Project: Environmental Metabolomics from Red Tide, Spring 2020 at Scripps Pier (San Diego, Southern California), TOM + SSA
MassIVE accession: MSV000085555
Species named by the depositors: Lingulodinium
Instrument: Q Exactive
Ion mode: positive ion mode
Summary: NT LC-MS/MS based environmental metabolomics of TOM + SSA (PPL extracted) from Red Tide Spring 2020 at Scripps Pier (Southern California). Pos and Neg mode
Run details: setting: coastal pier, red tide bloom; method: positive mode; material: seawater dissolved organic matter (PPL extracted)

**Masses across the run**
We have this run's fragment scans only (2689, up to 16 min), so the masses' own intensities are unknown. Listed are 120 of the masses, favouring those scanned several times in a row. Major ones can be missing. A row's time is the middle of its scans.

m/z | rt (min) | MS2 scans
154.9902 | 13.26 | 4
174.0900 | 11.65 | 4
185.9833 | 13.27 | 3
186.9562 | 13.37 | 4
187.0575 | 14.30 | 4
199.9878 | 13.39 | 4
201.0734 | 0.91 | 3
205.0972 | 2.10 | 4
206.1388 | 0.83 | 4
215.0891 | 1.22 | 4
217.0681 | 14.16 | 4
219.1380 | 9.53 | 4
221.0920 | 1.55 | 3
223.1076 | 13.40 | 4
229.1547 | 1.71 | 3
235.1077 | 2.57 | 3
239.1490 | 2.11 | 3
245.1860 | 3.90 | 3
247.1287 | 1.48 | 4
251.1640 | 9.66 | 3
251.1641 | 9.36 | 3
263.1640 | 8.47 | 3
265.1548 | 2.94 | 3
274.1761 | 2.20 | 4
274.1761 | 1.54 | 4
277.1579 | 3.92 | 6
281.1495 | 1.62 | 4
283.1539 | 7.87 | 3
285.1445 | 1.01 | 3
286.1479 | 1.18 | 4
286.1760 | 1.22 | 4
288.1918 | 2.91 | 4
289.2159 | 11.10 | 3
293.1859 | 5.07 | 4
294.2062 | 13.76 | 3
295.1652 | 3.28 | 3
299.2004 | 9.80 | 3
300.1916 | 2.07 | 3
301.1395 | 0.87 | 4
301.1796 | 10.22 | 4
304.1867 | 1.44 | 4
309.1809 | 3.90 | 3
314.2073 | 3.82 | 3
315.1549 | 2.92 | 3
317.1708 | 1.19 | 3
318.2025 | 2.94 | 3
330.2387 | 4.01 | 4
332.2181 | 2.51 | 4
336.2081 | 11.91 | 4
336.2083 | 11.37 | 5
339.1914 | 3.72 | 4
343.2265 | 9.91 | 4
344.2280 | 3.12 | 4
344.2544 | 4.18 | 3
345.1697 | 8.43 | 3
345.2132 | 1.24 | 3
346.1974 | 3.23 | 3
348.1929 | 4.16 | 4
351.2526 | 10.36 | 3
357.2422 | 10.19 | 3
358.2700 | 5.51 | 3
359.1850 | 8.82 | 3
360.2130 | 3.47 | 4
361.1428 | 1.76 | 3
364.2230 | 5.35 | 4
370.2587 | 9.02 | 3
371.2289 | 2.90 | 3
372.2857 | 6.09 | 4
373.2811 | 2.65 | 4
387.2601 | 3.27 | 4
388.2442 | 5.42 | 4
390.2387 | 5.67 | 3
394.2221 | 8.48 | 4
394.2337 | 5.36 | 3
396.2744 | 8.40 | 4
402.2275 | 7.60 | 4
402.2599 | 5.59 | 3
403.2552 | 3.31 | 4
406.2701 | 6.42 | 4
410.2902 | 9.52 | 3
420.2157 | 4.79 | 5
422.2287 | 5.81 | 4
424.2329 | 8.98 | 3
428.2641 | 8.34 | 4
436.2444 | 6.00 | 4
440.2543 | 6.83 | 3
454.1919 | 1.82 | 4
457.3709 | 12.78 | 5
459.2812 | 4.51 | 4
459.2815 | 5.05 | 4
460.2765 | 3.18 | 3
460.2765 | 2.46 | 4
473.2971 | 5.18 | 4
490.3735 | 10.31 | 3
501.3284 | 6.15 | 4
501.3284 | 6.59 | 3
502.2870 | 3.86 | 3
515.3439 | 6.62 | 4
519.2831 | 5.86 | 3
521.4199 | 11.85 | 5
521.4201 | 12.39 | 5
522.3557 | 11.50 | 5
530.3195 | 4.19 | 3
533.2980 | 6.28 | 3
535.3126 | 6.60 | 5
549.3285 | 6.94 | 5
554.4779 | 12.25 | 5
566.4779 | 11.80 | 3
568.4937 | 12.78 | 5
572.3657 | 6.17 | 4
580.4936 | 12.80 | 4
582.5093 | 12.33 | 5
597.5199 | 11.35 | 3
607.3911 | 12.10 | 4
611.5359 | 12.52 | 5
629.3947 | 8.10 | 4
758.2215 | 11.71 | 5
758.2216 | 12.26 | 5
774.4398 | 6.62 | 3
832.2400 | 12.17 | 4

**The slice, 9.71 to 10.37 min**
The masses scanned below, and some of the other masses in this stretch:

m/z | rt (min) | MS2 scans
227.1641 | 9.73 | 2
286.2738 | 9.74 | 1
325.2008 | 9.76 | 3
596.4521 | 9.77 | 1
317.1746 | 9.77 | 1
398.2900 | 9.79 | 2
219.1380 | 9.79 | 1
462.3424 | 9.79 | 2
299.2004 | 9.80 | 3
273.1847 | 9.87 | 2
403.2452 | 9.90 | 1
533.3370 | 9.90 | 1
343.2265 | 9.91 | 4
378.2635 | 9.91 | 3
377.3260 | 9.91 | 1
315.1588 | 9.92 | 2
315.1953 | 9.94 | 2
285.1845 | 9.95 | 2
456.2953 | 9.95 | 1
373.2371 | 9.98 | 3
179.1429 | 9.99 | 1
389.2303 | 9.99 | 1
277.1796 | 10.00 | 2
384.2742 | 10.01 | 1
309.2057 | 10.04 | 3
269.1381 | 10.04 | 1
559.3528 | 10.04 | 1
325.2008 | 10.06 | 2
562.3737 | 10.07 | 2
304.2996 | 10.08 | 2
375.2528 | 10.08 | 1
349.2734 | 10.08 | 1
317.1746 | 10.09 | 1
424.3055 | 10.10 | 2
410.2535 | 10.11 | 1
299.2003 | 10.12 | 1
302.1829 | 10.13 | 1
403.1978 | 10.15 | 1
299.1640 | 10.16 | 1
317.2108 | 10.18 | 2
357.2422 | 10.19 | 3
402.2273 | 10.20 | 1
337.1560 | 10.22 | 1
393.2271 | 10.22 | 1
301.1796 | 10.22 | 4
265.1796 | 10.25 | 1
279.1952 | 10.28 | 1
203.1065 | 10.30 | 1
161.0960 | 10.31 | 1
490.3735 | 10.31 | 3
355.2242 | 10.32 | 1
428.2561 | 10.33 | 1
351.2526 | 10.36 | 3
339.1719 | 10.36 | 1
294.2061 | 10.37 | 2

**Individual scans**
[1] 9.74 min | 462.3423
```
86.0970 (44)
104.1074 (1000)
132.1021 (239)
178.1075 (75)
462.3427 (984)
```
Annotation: Fragments: 178.1075 C7H16NO4+, 132.1021 C6H14NO2+, 104.1074 C5H14NO+, 86.0970 C5H12N+. [M+H]+ of C24H47NO7; a weak lead is LDGCC 14:0, CCCCCCCCCCCCCC(=O)OCC(O)COC(OCC[N+](C)(C)C)C(=O)[O-] or something close to it. (p = 0.64).
Possible structures for C24H47NO7 [M+H]+ (probability):
  LDGCC 14:0, CCCCCCCCCCCCCC(=O)OCC(O)COC(OCC[N+](C)(C)C)C(=O)[O-], p=0.43
  not listed, p=0.57

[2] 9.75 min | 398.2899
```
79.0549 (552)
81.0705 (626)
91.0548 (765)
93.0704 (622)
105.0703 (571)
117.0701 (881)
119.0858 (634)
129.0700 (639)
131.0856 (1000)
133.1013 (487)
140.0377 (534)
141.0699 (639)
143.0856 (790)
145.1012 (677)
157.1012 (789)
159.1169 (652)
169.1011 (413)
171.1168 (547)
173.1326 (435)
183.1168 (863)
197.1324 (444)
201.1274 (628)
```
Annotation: Fragment formulas: 183.1168 C14H15+, 157.1012 C12H13+, 143.0856 C11H11+, 131.0856 C10H11+, 117.0701 C9H9+, 91.0548 C7H7+. Likely formula C22H36O5 ([M+NH4]+, ion C22H40NO5+). (p = 0.78)

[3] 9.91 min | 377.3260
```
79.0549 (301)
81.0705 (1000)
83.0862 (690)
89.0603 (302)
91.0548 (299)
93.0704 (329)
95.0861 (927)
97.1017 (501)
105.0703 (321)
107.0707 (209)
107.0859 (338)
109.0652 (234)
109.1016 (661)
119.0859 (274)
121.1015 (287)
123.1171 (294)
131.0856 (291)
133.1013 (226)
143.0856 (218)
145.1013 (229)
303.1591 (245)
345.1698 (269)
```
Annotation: Likely formula C21H44O5 ([M+H]+, ion C21H45O5+). (p = 0.82)

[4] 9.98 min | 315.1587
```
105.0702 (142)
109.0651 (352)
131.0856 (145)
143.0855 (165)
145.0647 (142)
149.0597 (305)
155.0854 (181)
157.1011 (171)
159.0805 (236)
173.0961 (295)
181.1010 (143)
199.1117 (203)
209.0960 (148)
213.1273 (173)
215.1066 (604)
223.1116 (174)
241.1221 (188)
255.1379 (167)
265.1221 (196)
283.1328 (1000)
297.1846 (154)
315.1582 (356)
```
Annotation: Peaks explained: 283.1328 C18H19O3+, 215.1066 C14H15O2+, 173.0961 C12H13O+, 159.0805 C11H11O+, 149.0597 C9H9O2+, 109.0651 C7H9O+. Composition C19H23O4+; not identified further. (p = 0.99)

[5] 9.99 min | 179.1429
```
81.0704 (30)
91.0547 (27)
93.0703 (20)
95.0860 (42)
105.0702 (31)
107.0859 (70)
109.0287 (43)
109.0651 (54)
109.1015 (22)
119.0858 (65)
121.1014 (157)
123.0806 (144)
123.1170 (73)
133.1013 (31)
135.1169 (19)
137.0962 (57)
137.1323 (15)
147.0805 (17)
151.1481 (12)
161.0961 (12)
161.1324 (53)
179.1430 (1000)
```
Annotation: Assigned ions: 123.0806 C8H11O+, 121.1014 C9H13+. Likely formula C12H18O ([M+H]+, ion C12H19O+). (p = 0.78)

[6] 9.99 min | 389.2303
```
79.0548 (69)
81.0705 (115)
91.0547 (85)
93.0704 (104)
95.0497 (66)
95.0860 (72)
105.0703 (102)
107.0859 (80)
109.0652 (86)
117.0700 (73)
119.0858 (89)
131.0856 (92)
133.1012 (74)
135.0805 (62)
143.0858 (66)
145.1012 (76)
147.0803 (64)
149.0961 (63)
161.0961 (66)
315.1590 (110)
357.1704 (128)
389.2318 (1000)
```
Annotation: Composition C21H34NaO5+; not identified further. Another ion of the same compound would help confirm this. (p = 0.90)

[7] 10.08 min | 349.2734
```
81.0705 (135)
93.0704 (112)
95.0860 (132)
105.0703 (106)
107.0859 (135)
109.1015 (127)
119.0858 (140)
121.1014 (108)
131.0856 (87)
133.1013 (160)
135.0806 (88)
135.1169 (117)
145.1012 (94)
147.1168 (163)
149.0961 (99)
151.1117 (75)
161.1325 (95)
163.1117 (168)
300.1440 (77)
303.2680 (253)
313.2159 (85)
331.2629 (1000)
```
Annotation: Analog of 8-[3-oxo-2-[(E)-pent-2-enyl]cyclopenten-1-yl]octanoic acid (CCC=CCC1=C(CCCCCCCC(=O)O)CCC1=O); mass difference +56.0626, +C4H8. Formula C22H36O3, [M+H]+. Treat the relationship as a lead only.

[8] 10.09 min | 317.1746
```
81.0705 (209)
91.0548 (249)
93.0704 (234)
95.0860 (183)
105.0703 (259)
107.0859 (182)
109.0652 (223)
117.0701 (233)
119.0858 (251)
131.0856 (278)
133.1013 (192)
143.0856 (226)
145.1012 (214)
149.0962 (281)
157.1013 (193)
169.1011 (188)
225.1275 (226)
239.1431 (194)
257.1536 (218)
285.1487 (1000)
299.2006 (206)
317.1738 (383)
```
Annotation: Composition C19H25O4+; not identified further. (p = 0.99)

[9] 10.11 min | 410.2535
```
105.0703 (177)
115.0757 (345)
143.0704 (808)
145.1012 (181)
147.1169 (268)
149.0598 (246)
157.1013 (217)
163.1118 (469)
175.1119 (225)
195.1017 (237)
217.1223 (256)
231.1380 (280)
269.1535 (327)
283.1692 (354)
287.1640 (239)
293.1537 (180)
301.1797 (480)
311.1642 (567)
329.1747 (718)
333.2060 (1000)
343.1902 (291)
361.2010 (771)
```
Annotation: Assigned ions: 361.2010 C21H29O5+, 333.2060 C20H29O4+, 143.0704 C7H11O3+. Likely formula C22H32O6 ([M+NH4]+, ion C22H36NO6+). (p = 0.98)

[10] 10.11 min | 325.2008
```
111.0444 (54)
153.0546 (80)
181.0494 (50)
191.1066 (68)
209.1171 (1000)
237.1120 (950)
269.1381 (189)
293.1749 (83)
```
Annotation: Losses from the precursor: C4H8 to 269.1381. Assigned product ions: 237.1120 C13H17O4+, 209.1171 C12H17O3+. Likely formula C18H28O5 ([M+H]+, ion C18H29O5+). (p = 0.84)

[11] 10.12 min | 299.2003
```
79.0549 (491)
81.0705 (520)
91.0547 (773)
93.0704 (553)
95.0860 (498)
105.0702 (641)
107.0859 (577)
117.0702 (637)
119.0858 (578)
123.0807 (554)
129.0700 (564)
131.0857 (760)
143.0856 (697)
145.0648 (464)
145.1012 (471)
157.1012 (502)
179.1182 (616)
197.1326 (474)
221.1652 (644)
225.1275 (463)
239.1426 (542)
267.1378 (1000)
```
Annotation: Composition C20H27O2+; not identified further. (p = 1.00)

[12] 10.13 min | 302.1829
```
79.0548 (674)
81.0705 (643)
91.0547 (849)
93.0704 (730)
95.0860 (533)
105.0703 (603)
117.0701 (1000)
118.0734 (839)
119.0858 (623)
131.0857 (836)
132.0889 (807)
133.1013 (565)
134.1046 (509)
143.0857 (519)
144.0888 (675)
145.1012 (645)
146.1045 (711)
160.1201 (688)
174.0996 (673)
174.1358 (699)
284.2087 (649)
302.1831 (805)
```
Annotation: Composition C19H25O3+; not identified further. What was isolated is the M+1 isotope of that ion.

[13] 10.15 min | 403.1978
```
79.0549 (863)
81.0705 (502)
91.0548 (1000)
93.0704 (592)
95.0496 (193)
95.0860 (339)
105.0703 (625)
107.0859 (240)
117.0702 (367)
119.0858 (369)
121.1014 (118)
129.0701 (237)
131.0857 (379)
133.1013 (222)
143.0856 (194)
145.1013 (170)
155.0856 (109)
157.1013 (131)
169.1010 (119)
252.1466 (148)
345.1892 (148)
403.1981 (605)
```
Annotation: Low-mass fragments fit 131.0857 C10H11+, 119.0858 C9H11+, 105.0703 C8H9+, 93.0704 C7H9+, 91.0548 C7H7+. No confident formula. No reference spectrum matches.

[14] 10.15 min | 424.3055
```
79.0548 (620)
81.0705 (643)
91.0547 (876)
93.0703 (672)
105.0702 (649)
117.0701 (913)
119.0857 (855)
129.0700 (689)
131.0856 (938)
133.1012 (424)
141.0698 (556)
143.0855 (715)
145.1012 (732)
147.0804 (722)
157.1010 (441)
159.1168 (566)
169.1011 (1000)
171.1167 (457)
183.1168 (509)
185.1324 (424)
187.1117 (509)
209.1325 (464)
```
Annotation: Likely formula C24H38O5 ([M+NH4]+, ion C24H42NO5+). (p = 0.95)

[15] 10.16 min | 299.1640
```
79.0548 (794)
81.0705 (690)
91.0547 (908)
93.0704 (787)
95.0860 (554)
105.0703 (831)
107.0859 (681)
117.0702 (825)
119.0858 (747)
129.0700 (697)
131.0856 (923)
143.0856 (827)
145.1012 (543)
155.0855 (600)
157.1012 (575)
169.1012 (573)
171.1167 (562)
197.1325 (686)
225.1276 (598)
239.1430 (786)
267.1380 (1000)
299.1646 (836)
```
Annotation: Composition C19H23O3+; not identified further. (p = 1.00)

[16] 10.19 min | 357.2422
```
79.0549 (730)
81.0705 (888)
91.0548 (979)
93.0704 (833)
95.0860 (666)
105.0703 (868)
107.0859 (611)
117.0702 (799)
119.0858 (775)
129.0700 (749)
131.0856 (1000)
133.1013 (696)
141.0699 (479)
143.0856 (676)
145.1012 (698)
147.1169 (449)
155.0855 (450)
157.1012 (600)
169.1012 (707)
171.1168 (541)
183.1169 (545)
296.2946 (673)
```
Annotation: Assigned ions: 131.0856 C10H11+, 105.0703 C8H9+, 91.0548 C7H7+, 81.0705 C6H9+. Composition C23H33O3+; not identified further. (p = 1.00)

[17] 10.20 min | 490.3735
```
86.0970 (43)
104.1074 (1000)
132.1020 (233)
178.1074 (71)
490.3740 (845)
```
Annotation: Composition C26H52NO7+; not identified further. (p = 0.99)

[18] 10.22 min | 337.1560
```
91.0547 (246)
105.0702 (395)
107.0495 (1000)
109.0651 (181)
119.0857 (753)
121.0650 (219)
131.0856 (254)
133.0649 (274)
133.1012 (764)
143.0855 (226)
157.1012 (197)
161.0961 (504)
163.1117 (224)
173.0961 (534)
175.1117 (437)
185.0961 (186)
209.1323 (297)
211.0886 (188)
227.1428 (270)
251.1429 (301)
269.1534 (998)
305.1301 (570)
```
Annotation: Losses from the precursor: CH4O to 305.1301. Tentative composition C20H26KO2+. Another ion of the same compound would help confirm this. (p = 0.64)

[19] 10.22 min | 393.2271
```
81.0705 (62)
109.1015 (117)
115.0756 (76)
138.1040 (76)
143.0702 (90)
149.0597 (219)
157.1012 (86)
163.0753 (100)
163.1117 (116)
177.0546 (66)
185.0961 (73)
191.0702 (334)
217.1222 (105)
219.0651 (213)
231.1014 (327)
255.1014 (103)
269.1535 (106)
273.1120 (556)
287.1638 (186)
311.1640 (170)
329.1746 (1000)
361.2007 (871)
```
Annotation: Losses from the precursor: CH4O to 361.2007. Likely formula C22H32O6 ([M+H]+, ion C22H33O6+). (p = 0.81)

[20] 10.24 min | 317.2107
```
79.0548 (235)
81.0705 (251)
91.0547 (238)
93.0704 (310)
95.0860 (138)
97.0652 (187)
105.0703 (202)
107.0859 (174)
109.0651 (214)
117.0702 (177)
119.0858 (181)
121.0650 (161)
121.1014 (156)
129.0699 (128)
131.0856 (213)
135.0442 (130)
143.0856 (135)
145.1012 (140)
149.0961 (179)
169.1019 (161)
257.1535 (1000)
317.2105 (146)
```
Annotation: Likely formula C20H28O3 ([M+H]+, ion C20H29O3+). (p = 0.74)

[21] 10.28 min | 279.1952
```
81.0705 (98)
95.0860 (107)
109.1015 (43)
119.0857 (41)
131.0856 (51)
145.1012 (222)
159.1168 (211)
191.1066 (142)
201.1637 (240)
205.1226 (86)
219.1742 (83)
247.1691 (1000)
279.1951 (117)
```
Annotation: Peaks explained: 247.1691 C16H23O2+, 201.1637 C15H21+, 191.1066 C12H15O2+, 159.1168 C12H15+, 145.1012 C11H13+, 95.0860 C7H11+. Composition C17H27O3+; not identified further. (p = 1.00)

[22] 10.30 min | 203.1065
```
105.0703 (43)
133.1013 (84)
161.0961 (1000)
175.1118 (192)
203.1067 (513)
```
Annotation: Composition C13H15O2+; not identified further. (p = 1.00)

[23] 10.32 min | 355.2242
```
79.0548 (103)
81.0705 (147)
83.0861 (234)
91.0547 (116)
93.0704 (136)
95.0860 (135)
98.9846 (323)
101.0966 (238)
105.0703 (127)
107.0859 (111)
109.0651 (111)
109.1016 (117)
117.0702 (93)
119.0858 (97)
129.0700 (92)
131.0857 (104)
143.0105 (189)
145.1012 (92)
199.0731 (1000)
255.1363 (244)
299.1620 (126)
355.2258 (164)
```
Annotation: Losses from the precursor: C4H8 to 299.1620. Likely formula C16H35O6P ([M+H]+, ion C16H36O6P+). (p = 0.88).
Possible structures for C16H35O6P [M+H]+ (probability):
  CCCCOCCOP(=O)(OCCCC)OCCOCCCC (in silico), p=0.21
  not listed, p=0.79

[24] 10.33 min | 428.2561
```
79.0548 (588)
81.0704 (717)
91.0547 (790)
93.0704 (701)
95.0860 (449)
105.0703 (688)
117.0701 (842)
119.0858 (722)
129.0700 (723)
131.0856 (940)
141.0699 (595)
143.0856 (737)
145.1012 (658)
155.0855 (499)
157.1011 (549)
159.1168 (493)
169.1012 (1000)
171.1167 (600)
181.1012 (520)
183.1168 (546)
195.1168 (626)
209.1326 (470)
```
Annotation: Tentative composition C23H39ClNO4+. Another ion of the same compound would help confirm this. (p = 0.77)

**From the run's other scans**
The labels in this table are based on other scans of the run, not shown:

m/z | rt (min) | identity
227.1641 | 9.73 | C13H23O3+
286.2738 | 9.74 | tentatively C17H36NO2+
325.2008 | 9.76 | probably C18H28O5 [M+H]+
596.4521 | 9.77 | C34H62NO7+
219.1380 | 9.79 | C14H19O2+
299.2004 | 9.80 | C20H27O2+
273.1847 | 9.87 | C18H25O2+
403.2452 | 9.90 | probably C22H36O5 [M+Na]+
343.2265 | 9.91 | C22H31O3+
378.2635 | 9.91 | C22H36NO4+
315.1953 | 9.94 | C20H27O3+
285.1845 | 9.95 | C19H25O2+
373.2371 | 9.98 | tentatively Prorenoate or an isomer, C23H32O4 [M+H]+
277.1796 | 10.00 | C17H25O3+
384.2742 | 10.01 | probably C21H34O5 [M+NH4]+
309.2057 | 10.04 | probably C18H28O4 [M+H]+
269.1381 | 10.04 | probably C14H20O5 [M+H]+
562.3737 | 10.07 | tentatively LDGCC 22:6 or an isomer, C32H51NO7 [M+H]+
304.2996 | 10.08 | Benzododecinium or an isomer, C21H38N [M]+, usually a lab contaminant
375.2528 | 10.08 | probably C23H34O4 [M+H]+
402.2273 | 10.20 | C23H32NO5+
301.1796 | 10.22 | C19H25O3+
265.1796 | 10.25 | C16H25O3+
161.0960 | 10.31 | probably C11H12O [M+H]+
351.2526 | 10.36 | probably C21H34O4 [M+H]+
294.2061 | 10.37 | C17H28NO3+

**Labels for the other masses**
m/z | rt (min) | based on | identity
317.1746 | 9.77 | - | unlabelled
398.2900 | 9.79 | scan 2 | probably C22H36O5 [M+NH4]+
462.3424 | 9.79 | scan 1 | tentatively LDGCC 14:0 or an isomer, C24H47NO7 [M+H]+
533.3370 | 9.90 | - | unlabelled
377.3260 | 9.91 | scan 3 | probably C21H44O5 [M+H]+
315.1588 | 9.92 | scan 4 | C19H23O4+
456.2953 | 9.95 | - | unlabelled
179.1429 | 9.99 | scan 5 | probably C12H18O [M+H]+
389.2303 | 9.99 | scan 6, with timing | probably [M+Na]+ of the molecule that gives 384.2742 (C21H34O5)
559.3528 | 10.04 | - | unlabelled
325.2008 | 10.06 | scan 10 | probably C18H28O5 [M+H]+
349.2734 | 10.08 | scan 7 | probably C22H36O3 [M+H]+
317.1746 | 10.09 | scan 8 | C19H25O4+
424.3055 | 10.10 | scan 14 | probably C24H38O5 [M+NH4]+
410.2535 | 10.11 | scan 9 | probably C22H32O6 [M+NH4]+
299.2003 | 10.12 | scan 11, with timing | probably [M+H-H2O]+ of the molecule that gives 317.2108 (C20H28O3)
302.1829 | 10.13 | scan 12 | perhaps an isotope peak of C19H25O3+
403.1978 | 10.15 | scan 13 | unlabelled
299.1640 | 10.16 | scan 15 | C19H23O3+
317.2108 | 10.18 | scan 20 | probably C20H28O3 [M+H]+
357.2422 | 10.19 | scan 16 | C23H33O3+
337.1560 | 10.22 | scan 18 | tentatively C20H26KO2+
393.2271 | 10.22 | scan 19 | probably C22H32O6 [M+H]+
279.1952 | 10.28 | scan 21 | C17H27O3+
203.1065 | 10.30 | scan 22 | C13H15O2+
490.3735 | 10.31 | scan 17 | C26H52NO7+
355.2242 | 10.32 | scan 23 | probably C16H35O6P [M+H]+
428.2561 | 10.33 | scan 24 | tentatively C23H39ClNO4+
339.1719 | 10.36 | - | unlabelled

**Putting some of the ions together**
- At 10.01 min, 2 masses probably come from one molecule, C21H34O5: 384.2742 [M+NH4]+ and 389.2303 [M+Na]+.
- At 10.18 min, 2 masses probably come from one molecule, C20H28O3: 317.2108 [M+H]+ and 299.2003 [M+H-H2O]+.